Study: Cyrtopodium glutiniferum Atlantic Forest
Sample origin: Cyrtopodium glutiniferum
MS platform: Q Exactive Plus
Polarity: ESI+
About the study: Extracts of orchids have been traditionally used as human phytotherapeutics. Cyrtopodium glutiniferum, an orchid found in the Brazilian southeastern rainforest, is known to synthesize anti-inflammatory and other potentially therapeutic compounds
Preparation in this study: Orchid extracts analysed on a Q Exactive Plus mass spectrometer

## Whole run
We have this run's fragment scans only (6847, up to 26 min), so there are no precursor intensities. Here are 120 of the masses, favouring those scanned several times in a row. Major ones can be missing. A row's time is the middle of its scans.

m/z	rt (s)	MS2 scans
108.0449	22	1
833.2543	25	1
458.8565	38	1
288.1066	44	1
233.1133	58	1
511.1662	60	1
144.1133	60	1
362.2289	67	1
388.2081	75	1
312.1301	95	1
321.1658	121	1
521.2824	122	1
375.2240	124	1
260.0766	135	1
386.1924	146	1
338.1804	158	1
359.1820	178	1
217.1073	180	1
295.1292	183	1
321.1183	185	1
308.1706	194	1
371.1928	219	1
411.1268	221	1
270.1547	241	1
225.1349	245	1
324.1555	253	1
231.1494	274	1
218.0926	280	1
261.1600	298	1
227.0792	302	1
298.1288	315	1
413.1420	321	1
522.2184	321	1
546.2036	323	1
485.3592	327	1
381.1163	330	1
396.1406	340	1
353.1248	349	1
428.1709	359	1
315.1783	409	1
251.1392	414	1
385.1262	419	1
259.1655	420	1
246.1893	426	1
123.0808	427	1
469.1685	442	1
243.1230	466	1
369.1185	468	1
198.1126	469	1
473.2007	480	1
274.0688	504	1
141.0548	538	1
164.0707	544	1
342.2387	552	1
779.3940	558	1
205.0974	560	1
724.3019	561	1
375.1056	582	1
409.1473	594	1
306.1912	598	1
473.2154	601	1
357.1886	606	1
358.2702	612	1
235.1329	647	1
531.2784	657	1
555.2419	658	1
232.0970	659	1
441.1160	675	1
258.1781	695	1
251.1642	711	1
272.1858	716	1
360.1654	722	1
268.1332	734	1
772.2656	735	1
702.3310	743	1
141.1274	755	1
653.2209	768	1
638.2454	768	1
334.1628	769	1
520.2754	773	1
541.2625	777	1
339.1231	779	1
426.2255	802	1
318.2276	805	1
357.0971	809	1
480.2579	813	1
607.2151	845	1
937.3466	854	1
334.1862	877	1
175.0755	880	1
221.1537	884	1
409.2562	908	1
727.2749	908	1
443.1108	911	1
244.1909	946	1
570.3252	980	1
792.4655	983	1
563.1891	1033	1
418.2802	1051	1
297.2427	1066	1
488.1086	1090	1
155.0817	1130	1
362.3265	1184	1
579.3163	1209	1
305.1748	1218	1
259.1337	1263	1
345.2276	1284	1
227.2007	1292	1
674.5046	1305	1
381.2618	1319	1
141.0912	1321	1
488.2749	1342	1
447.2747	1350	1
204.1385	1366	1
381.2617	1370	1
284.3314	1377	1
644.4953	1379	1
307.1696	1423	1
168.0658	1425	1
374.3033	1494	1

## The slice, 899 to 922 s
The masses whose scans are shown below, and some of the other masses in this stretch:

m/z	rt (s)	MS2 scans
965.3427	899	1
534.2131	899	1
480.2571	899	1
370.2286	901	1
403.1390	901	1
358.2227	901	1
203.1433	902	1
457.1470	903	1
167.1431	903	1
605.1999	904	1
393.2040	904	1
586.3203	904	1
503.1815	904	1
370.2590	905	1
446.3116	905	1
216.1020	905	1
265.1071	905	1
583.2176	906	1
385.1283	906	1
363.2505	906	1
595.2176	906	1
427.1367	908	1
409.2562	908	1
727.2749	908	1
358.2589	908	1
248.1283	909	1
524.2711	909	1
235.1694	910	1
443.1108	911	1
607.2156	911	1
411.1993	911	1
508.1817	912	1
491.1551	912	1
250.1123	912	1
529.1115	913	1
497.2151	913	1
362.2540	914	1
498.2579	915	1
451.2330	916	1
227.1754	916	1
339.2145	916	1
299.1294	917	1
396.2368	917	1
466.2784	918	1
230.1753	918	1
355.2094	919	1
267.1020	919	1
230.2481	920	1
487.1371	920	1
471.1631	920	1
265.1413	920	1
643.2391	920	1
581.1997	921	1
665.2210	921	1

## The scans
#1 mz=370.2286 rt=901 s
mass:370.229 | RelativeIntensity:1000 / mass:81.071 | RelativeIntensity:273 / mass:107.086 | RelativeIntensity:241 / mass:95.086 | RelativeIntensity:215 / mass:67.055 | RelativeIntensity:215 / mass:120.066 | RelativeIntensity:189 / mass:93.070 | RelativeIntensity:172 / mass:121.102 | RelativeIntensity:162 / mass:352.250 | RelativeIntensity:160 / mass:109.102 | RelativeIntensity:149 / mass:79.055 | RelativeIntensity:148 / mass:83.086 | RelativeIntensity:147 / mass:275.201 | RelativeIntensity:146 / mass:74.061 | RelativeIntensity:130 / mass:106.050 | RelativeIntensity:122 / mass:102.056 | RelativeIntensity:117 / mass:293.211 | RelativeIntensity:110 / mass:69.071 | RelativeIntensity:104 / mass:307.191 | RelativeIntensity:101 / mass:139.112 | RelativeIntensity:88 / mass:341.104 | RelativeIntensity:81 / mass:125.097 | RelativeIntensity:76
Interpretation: Small ions: 139.112 C9H15O+, 125.097 C8H13O+, 121.102 C9H13+, 120.066 C4H10NO3+, 109.102 C8H13+, 107.086 C8H11+, 106.050 C3H8NO3+, 102.056 C4H8NO2+, 95.086 C7H11+, 93.070 C7H9+, 83.086 C6H11+, 81.071 C6H9+, 79.055 C6H7+, 69.071 C5H9+, 67.055 C5H7+.

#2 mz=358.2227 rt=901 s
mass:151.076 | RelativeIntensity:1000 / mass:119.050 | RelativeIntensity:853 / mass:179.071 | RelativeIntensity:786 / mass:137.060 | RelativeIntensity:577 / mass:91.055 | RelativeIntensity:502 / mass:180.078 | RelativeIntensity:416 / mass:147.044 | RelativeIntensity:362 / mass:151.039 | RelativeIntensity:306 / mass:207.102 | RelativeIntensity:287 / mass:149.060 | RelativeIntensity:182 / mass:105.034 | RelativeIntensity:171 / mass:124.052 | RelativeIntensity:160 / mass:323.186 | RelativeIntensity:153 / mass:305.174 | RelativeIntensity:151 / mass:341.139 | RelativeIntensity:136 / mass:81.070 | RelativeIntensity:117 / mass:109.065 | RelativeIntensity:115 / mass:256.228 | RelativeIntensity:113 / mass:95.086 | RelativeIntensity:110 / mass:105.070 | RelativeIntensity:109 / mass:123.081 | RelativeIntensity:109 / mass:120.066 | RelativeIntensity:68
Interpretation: C18H32NO6+; most likely C18H28O6 as [M+NH4]+. No structure assigned. Estimated probability 0.80.
Peak formulas, by exact mass: m/z 323.186 C18H27O5+ (loss of H2O + NH3); m/z 256.228 C15H30NO2+; m/z 180.078 C10H12O3+•; m/z 179.071 C10H11O3+; m/z 151.076 C9H11O2+; m/z 151.039 C8H7O3+; m/z 149.060 C9H9O2+; m/z 147.044 C9H7O2+; m/z 137.060 C8H9O2+; m/z 124.052 C7H8O2+•; m/z 123.081 C8H11O+; m/z 119.050 C8H7O+; m/z 109.065 C7H9O+; m/z 105.070 C8H9+; m/z 105.034 C7H5O+; m/z 95.086 C7H11+; m/z 91.055 C7H7+; m/z 81.070 C6H9+

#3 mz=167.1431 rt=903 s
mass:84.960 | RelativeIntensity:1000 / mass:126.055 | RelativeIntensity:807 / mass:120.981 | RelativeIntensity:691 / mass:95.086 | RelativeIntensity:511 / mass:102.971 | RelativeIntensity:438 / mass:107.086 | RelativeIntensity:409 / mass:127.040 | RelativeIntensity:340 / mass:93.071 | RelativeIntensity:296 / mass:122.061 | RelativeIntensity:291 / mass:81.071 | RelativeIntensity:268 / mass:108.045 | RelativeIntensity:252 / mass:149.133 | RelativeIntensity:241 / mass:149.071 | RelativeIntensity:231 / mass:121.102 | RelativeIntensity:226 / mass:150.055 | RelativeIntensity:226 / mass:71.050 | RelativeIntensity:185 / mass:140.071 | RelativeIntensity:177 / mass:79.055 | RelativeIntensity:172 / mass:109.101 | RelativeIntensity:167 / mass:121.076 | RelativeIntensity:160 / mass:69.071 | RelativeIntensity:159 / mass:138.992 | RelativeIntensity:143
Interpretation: C11H19O+; most likely C11H18O as [M+H]+. No structure assigned. Much of the strong signal is not assigned to this ion.

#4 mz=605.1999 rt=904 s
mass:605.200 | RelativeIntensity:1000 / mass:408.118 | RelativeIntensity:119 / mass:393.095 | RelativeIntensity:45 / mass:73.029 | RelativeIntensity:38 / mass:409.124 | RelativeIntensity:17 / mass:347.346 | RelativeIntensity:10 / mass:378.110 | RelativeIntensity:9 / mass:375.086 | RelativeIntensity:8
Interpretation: C31H34NaO11+; most likely C31H34O11 as [M+Na]+. No structure assigned.

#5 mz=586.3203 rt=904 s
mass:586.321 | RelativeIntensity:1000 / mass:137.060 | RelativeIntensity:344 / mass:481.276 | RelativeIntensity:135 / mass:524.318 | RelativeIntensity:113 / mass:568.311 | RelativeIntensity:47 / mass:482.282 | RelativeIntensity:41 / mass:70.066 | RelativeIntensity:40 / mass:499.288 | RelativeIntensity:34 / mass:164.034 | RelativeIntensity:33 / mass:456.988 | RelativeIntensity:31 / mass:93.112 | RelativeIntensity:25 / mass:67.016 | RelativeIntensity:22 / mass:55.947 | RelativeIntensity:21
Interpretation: Neutral losses: H2O to 568.311. Small ions: 70.066 C4H8N+.

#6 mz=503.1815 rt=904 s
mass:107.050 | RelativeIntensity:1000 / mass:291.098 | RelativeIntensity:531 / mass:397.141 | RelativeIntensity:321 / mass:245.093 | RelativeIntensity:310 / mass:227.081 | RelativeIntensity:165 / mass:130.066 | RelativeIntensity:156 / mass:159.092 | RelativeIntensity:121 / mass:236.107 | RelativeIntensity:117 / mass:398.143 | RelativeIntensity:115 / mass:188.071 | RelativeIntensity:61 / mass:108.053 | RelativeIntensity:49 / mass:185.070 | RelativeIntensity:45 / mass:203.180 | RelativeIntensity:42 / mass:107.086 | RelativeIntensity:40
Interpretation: C28H27N2O7+; most likely C28H26N2O7 as [M+H]+. No structure assigned. Estimated probability 0.96. Class: Carboxylic acids and derivatives.
Peak formulas, by exact mass: m/z 397.141 C21H21N2O6+; m/z 291.098 C14H15N2O5+; m/z 245.093 C13H13N2O3+; m/z 236.107 C16H14NO+; m/z 188.071 C11H10NO2+; m/z 159.092 C10H11N2+; m/z 130.066 C9H8N+; m/z 107.086 C8H11+; m/z 107.050 C7H7O+

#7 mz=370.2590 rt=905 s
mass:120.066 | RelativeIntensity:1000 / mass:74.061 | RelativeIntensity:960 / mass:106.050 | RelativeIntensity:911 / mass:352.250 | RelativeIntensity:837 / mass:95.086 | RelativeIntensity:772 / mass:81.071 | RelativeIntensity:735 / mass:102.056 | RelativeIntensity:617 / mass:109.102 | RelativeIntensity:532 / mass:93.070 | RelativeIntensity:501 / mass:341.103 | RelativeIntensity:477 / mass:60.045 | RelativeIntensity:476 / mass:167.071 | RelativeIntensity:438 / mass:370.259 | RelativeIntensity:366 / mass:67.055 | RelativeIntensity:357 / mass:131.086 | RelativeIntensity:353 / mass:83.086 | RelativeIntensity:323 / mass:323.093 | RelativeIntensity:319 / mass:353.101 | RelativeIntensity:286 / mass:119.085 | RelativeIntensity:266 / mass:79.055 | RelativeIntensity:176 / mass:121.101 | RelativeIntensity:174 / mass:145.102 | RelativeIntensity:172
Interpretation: A weak lead: FA 16:1 amide of aspartic acid, C20H35NO5, [M+H]+. Estimated probability 0.50.
Peak formulas, by exact mass: m/z 370.259 precursor; m/z 352.250 C20H34NO4+ (loss of H2O); m/z 167.071 C9H11O3+; m/z 145.102 C11H13+; m/z 131.086 C10H11+; m/z 121.101 C9H13+; m/z 120.066 C4H10NO3+; m/z 119.085 C9H11+; m/z 109.102 C8H13+; m/z 106.050 C3H8NO3+; m/z 102.056 C4H8NO2+; m/z 95.086 C7H11+; m/z 93.070 C7H9+; m/z 83.086 C6H11+; m/z 81.071 C6H9+; m/z 79.055 C6H7+; m/z 74.061 C3H8NO+; m/z 67.055 C5H7+; m/z 60.045 C2H6NO+

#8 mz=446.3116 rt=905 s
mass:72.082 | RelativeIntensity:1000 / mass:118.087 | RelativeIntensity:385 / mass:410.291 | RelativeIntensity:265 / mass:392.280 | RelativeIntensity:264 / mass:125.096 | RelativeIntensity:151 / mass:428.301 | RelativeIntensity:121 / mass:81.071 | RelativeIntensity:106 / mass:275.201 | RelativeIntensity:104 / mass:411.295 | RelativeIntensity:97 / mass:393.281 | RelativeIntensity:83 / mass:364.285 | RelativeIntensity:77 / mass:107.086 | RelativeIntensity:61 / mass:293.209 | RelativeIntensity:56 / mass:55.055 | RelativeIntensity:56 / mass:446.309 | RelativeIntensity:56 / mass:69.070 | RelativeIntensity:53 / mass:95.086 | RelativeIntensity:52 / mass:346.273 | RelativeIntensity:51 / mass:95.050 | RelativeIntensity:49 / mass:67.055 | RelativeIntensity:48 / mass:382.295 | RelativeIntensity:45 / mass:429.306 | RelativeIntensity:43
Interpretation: C23H44NO7+; most likely C23H43NO7 as [M+H]+. No structure assigned. Estimated probability 0.78.
Peak formulas, by exact mass: m/z 446.309 precursor; m/z 410.291 C23H40NO5+ (loss of 2 H2O); m/z 392.280 C23H38NO4+ (loss of 3 H2O); m/z 125.096 C8H13O+; m/z 118.087 C5H12NO2+; m/z 107.086 C8H11+; m/z 95.086 C7H11+; m/z 95.050 C6H7O+; m/z 81.071 C6H9+; m/z 72.082 C4H10N+; m/z 69.070 C5H9+; m/z 67.055 C5H7+; m/z 55.055 C4H7+

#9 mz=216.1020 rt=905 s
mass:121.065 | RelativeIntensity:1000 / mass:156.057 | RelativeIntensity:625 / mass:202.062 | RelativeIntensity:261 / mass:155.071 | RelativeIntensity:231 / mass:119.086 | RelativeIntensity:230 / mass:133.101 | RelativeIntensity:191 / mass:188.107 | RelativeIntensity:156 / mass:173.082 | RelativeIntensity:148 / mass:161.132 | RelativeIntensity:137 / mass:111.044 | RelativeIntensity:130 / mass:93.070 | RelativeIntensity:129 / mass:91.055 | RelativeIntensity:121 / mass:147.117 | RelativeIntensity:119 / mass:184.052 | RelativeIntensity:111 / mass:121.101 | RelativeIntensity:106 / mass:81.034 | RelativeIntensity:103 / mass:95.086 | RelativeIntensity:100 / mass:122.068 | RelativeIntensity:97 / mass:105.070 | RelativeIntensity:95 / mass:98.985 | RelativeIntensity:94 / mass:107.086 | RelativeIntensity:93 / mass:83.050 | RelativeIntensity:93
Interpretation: C13H14NO2+; most likely C13H13NO2 as [M+H]+. No structure assigned. Estimated probability 0.84.
Peak formulas, by exact mass: m/z 188.107 C12H14NO+ (loss of CO); m/z 184.052 C12H8O2+•; m/z 156.057 C11H8O+•; m/z 133.101 C10H13+ (loss of C3HNO2); m/z 121.065 C8H9O+ (loss of C5H5NO); m/z 119.086 C9H11+ (loss of C4H3NO2); m/z 111.044 C6H7O2+; m/z 107.086 C8H11+; m/z 105.070 C8H9+; m/z 95.086 C7H11+; m/z 93.070 C7H9+; m/z 91.055 C7H7+; m/z 83.050 C5H7O+; m/z 81.034 C5H5O+

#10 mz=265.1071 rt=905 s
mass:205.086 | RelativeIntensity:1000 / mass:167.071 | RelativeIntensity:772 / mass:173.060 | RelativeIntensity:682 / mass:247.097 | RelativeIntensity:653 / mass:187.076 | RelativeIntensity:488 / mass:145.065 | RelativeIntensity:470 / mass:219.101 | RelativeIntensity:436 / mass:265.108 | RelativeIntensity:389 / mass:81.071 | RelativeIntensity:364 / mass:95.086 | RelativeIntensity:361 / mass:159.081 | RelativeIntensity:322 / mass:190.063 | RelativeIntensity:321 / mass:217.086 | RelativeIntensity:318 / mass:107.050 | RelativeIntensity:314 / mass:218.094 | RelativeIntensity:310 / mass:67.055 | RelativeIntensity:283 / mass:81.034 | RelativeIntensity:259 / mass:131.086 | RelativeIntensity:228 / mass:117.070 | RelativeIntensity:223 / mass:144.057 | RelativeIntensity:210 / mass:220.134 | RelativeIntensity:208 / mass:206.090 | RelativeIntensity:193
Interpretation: The ion is C14H17O5+. Estimated probability 0.99.
Peak formulas, by exact mass: m/z 265.108 precursor; m/z 247.097 C14H15O4+ (loss of H2O); m/z 217.086 C13H13O3+ (loss of CH4O2); m/z 205.086 C12H13O3+ (loss of C2H4O2); m/z 190.063 C11H10O3+•; m/z 187.076 C12H11O2+ (loss of C2H6O3); m/z 173.060 C11H9O2+ (loss of C3H8O3); m/z 167.071 C9H11O3+ (loss of C5H6O2); m/z 159.081 C11H11O+; m/z 145.065 C10H9O+; m/z 144.057 C10H8O+•; m/z 131.086 C10H11+; m/z 117.070 C9H9+; m/z 107.050 C7H7O+; m/z 95.086 C7H11+; m/z 81.071 C6H9+; m/z 81.034 C5H5O+; m/z 67.055 C5H7+
Possible structures (probability): COc1cc(C2OCC3C(O)OCC23)cc(OC)c1O as [M+H-H2O]+ (0.37); COC(=O)C=CC=Cc1cc(OC)c(O)c(OC)c1 as [M+H]+ (0.03); something else (0.60)

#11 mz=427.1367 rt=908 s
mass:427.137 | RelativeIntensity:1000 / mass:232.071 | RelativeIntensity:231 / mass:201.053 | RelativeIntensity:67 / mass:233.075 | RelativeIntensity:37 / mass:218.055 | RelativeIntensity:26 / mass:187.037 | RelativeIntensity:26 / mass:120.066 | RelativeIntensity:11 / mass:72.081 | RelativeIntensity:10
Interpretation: C21H24NaO8+; most likely C21H24O8 as [M+Na]+. No structure assigned. Estimated probability 0.95.
Peak formulas, by exact mass: m/z 427.137 precursor; m/z 232.071 C11H13NaO4+•; m/z 218.055 C10H11NaO4+•; m/z 201.053 C10H10NaO3+; m/z 187.037 C9H8NaO3+
Possible structures for C21H24O8 [M+Na]+ (probability): COc1cc(C(=O)C(CO)Oc2c(OC)cc(C=CCO)cc2OC)ccc1O (0.43); Nitidanin, COc1cc(C2Oc3cc(C=CCO)cc(OC)c3OC2CO)cc(OC)c1O (0.09); COc1cc(C=CCO)cc(OC)c1OC(CO)C(O)c1ccc2c(c1)OCO2 (in silico) (0.03); something else (0.45)

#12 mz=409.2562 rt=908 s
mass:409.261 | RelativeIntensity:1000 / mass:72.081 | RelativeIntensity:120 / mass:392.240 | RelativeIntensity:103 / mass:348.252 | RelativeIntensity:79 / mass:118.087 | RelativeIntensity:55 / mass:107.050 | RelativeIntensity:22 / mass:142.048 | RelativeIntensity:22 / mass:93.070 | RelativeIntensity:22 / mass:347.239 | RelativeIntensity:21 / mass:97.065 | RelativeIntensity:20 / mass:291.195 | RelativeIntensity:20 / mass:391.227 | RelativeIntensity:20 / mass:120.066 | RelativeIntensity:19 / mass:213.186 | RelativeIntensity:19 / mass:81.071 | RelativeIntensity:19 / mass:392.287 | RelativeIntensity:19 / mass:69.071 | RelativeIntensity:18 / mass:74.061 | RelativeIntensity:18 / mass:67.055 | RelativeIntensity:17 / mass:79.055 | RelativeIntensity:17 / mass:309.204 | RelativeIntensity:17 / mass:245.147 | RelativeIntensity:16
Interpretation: Small ions: 120.066 C4H10NO3+, 118.087 C5H12NO2+, 107.050 C7H7O+, 97.065 C6H9O+, 93.070 C7H9+, 81.071 C6H9+, 79.055 C6H7+, 72.081 C4H10N+, 67.055 C5H7+.

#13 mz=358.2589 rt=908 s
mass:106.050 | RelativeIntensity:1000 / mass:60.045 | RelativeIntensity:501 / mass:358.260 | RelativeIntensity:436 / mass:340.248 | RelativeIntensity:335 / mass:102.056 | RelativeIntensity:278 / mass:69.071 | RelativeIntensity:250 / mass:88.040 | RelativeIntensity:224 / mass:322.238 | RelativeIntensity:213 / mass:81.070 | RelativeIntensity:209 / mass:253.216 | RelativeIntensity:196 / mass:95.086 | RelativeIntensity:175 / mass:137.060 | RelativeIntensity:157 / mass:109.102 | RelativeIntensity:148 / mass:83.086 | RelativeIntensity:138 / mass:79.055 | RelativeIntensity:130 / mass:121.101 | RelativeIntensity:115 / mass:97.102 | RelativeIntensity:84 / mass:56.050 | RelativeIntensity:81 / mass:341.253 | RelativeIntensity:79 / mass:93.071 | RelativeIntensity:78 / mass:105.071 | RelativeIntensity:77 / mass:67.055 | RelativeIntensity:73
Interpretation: C19H36NO5+; most likely C19H35NO5 as [M+H]+. No structure assigned. Estimated probability 0.95. Class: Carboxylic acids and derivatives.
Peak formulas, by exact mass: m/z 358.260 precursor; m/z 322.238 C19H32NO3+ (loss of 2 H2O); m/z 137.060 C8H9O2+; m/z 121.101 C9H13+; m/z 109.102 C8H13+; m/z 106.050 C3H8NO3+; m/z 105.071 C8H9+; m/z 102.056 C4H8NO2+; m/z 97.102 C7H13+; m/z 95.086 C7H11+; m/z 93.071 C7H9+; m/z 88.040 C3H6NO2+; m/z 83.086 C6H11+; m/z 81.070 C6H9+; m/z 79.055 C6H7+; m/z 69.071 C5H9+; m/z 67.055 C5H7+; m/z 60.045 C2H6NO+; m/z 56.050 C3H6N+

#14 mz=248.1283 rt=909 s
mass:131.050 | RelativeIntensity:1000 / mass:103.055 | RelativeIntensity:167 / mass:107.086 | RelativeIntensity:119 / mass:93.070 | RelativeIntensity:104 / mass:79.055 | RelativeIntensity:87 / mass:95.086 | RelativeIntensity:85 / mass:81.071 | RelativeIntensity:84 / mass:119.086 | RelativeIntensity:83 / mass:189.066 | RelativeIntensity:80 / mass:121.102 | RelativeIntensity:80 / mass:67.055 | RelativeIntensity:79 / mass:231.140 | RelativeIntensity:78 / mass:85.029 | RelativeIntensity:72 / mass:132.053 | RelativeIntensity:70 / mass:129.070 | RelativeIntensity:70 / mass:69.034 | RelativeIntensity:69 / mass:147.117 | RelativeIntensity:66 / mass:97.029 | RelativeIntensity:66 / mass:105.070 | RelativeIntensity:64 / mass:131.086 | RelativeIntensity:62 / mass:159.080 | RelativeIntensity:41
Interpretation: The ion is C14H18NO3+. Estimated probability 0.99.
Peak formulas, by exact mass: m/z 159.080 C11H11O+ (loss of C3H7NO2); m/z 147.117 C11H15+; m/z 131.086 C10H11+; m/z 131.050 C9H7O+; m/z 129.070 C10H9+; m/z 121.102 C9H13+; m/z 119.086 C9H11+; m/z 107.086 C8H11+; m/z 105.070 C8H9+; m/z 103.055 C8H7+; m/z 97.029 C5H5O2+; m/z 95.086 C7H11+; m/z 93.070 C7H9+; m/z 85.029 C4H5O2+; m/z 81.071 C6H9+; m/z 79.055 C6H7+; m/z 69.034 C4H5O+; m/z 67.055 C5H7+

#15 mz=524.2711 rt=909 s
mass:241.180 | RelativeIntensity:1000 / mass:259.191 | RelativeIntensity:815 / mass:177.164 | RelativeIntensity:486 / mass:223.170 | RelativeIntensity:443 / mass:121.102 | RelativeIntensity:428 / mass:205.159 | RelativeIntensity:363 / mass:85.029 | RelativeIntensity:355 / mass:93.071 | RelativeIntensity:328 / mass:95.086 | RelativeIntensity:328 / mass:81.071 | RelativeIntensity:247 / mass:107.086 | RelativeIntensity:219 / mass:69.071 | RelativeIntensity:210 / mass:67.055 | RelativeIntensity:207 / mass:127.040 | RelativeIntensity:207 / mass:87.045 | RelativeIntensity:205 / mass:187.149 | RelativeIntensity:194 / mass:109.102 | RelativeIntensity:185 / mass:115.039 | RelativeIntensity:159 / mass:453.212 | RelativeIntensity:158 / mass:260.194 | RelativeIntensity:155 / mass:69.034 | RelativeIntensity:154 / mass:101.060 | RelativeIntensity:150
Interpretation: C23H42NO12+; most likely C23H38O12 as [M+NH4]+. No structure assigned. Estimated probability 0.98.
Peak formulas, by exact mass: m/z 259.191 C14H27O4+; m/z 241.180 C14H25O3+; m/z 223.170 C14H23O2+; m/z 205.159 C14H21O+; m/z 187.149 C14H19+; m/z 177.164 C13H21+; m/z 127.040 C6H7O3+; m/z 121.102 C9H13+; m/z 115.039 C5H7O3+; m/z 109.102 C8H13+; m/z 107.086 C8H11+; m/z 101.060 C5H9O2+; m/z 95.086 C7H11+; m/z 93.071 C7H9+; m/z 87.045 C4H7O2+; m/z 85.029 C4H5O2+; m/z 81.071 C6H9+; m/z 69.071 C5H9+; m/z 69.034 C4H5O+; m/z 67.055 C5H7+

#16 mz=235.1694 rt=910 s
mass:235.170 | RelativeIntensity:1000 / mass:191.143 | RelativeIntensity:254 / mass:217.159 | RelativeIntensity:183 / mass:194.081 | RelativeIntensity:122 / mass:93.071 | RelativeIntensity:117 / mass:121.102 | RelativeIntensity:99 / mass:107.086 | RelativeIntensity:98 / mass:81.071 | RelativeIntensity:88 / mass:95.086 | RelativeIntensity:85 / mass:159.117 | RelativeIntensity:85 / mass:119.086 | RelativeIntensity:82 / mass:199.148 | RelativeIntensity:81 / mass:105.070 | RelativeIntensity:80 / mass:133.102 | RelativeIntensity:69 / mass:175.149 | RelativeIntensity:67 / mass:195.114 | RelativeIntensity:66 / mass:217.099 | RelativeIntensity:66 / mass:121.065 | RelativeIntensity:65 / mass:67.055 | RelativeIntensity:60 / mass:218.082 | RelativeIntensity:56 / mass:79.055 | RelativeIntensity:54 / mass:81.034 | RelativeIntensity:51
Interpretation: The ion is C15H23O2+. Estimated probability 1.00.
Peak formulas, by exact mass: m/z 235.170 precursor; m/z 217.159 C15H21O+ (loss of H2O); m/z 199.148 C15H19+ (loss of 2 H2O); m/z 191.143 C13H19O+ (loss of C2H4O); m/z 175.149 C13H19+ (loss of C2H4O2); m/z 159.117 C12H15+ (loss of C3H8O2); m/z 133.102 C10H13+; m/z 121.102 C9H13+; m/z 121.065 C8H9O+; m/z 119.086 C9H11+; m/z 107.086 C8H11+; m/z 105.070 C8H9+; m/z 95.086 C7H11+; m/z 93.071 C7H9+; m/z 81.071 C6H9+; m/z 81.034 C5H5O+; m/z 79.055 C6H7+; m/z 67.055 C5H7+

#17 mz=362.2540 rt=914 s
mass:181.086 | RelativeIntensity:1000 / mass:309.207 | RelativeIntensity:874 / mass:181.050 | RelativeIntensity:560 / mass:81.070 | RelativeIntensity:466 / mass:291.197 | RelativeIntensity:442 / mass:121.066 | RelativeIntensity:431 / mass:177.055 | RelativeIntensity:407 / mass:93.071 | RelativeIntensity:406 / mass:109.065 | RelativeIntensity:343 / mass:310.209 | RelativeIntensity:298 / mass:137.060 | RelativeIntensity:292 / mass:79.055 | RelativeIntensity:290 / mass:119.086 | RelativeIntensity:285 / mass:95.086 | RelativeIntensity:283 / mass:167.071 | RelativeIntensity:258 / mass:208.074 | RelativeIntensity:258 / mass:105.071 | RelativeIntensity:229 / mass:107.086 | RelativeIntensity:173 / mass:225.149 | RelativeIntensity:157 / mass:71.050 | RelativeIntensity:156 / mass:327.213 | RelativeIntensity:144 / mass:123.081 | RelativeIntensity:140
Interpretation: C18H36NO6+; most likely C18H32O6 as [M+NH4]+. No structure assigned. Estimated probability 0.76.
Peak formulas, by exact mass: m/z 309.207 C18H29O4+ (loss of 2 H2O + NH3); m/z 291.197 C18H27O3+; m/z 181.086 C10H13O3+; m/z 181.050 C9H9O4+; m/z 177.055 C10H9O3+; m/z 167.071 C9H11O3+; m/z 137.060 C8H9O2+; m/z 123.081 C8H11O+; m/z 121.066 C8H9O+; m/z 119.086 C9H11+; m/z 109.065 C7H9O+; m/z 107.086 C8H11+; m/z 105.071 C8H9+; m/z 95.086 C7H11+; m/z 93.071 C7H9+; m/z 81.070 C6H9+; m/z 79.055 C6H7+; m/z 71.050 C4H7O+

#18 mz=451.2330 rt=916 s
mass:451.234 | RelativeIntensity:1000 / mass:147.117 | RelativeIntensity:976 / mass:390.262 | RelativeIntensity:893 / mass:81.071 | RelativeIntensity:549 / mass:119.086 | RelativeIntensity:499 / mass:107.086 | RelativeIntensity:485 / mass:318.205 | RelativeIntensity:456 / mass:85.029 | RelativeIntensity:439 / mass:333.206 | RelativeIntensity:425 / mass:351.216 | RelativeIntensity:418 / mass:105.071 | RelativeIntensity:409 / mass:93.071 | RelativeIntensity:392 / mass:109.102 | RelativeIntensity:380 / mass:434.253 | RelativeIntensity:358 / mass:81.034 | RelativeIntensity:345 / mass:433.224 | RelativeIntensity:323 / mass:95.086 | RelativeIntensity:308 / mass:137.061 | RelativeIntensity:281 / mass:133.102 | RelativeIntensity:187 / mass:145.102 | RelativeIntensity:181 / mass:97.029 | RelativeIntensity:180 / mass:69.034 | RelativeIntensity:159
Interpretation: Best ion formula, uncertain: C24H35O8+. This ion alone may not settle the call. Estimated probability 0.59.
Peak formulas, by exact mass: m/z 451.234 precursor; m/z 433.224 C24H33O7+ (loss of H2O); m/z 147.117 C11H15+; m/z 145.102 C11H13+; m/z 137.061 C8H9O2+; m/z 133.102 C10H13+; m/z 119.086 C9H11+; m/z 109.102 C8H13+; m/z 107.086 C8H11+; m/z 105.071 C8H9+; m/z 97.029 C5H5O2+; m/z 95.086 C7H11+; m/z 93.071 C7H9+; m/z 85.029 C4H5O2+; m/z 81.071 C6H9+; m/z 81.034 C5H5O+; m/z 69.034 C4H5O+

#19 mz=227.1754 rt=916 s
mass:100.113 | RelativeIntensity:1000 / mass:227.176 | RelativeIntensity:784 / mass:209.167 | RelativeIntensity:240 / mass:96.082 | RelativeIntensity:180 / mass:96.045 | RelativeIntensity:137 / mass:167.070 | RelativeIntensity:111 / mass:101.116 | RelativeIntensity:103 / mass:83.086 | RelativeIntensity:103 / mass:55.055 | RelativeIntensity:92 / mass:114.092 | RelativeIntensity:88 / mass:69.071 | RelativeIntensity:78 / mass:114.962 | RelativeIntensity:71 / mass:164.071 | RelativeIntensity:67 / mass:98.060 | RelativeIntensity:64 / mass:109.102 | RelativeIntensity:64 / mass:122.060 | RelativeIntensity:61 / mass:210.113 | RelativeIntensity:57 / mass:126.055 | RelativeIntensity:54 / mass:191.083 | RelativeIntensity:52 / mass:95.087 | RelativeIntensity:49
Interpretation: Best ion formula, uncertain: C12H23N2O2+. Estimated probability 0.82.
Peak formulas, by exact mass: m/z 227.176 precursor; m/z 126.055 C6H8NO2+; m/z 122.060 C7H8NO+; m/z 114.092 C6H12NO+; m/z 109.102 C8H13+; m/z 100.113 C6H14N+; m/z 98.060 C5H8NO+; m/z 96.082 C6H10N+; m/z 96.045 C5H6NO+; m/z 95.087 C7H11+; m/z 83.086 C6H11+; m/z 69.071 C5H9+; m/z 55.055 C4H7+

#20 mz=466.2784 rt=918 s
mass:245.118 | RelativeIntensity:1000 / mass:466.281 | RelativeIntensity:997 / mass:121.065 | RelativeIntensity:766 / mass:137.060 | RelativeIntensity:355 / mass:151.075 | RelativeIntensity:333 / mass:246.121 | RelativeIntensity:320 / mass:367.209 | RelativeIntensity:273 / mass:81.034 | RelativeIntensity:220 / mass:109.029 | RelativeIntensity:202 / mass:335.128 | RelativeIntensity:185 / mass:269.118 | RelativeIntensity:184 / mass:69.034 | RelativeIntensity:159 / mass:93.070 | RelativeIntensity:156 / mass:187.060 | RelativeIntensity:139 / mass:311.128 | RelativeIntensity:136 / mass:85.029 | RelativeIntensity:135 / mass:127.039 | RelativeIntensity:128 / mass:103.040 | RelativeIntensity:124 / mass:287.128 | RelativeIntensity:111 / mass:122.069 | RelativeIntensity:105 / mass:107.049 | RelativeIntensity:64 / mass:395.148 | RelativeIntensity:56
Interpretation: Small ions: 127.039 C6H7O3+, 121.065 C8H9O+, 109.029 C6H5O2+, 107.049 C7H7O+, 103.040 C4H7O3+, 93.070 C7H9+, 85.029 C4H5O2+, 81.034 C5H5O+, 69.034 C4H5O+.

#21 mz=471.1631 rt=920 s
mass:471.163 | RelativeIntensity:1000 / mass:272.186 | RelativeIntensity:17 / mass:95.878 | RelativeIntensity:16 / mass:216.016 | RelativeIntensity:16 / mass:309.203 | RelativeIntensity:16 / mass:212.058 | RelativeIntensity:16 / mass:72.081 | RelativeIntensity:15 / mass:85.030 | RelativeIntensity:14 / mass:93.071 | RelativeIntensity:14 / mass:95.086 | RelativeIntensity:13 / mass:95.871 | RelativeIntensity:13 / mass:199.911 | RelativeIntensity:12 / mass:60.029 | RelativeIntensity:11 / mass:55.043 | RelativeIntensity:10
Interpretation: The ion is C23H28NaO9+. This scan alone may not settle the call.

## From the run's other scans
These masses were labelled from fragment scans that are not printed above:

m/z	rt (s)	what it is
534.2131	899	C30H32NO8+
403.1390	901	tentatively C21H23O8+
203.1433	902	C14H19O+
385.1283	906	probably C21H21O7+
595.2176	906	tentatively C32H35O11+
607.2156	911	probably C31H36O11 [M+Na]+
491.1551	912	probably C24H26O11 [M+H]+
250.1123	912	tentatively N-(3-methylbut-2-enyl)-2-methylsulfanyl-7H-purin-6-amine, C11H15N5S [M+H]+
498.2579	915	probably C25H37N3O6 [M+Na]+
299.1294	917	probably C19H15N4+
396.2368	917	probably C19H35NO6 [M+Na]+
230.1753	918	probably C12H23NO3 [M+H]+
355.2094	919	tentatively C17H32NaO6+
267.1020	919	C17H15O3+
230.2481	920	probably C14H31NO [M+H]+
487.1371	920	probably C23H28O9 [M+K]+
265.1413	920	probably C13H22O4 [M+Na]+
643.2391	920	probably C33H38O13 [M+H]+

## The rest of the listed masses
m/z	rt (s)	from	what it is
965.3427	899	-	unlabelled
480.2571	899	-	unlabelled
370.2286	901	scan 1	unlabelled
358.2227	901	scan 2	probably C18H28O6 [M+NH4]+
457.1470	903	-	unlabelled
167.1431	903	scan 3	probably C11H18O [M+H]+ (the spectrum may be mixed)
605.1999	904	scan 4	probably C31H34O11 [M+Na]+
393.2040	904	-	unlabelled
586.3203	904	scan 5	unlabelled
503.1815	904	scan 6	probably C28H26N2O7 [M+H]+
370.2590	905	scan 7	tentatively FA 16:1 amide of aspartic acid, C20H35NO5 [M+H]+
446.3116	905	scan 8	probably C23H43NO7 [M+H]+
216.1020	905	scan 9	probably C13H13NO2 [M+H]+
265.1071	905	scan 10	C14H17O5+
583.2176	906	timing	probably [M+H]+ of the molecule that gives 605.1999 (C31H34O11)
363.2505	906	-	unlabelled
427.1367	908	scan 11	probably C21H24O8 [M+Na]+
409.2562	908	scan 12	unlabelled
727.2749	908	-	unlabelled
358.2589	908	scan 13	probably C19H35NO5 [M+H]+
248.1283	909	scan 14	C14H18NO3+
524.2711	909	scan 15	probably C23H38O12 [M+NH4]+
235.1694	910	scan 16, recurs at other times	C15H23O2+ (perhaps background, or a peak's tail)
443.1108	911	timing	probably [M+K]+ of the molecule that gives 427.1367 (C21H24O8)
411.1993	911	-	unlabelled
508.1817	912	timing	probably [M+NH4]+ of the molecule that gives 491.1551 (C24H26O11)
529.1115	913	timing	probably [M+K]+ of the molecule that gives 491.1551 (C24H26O11)
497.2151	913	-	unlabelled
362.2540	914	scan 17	probably C18H32O6 [M+NH4]+
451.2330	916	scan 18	tentatively C24H35O8+
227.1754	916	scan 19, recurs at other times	tentatively C12H23N2O2+ (perhaps background, or a peak's tail)
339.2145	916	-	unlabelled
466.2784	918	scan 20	unlabelled
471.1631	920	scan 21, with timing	probably [M+Na]+ of the molecule that gives 487.1371 (C23H28O9)
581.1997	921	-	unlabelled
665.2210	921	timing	probably [M+Na]+ of the molecule that gives 643.2391 (C33H38O13)

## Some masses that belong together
- At 904 s, 2 masses probably come from one molecule, C31H34O11: 605.1999 [M+Na]+ and 583.2176 [M+H]+.
- At 908 s, 2 masses probably come from one molecule, C21H24O8: 427.1367 [M+Na]+ and 443.1108 [M+K]+.
- At 912 s, 3 masses probably come from one molecule, C24H26O11: 491.1551 [M+H]+, 508.1817 [M+NH4]+ and 529.1115 [M+K]+.
- At 920 s, 2 masses probably come from one molecule, C23H28O9: 487.1371 [M+K]+ and 471.1631 [M+Na]+.
- At 920 s, 2 masses probably come from one molecule, C33H38O13: 643.2391 [M+H]+ and 665.2210 [M+Na]+.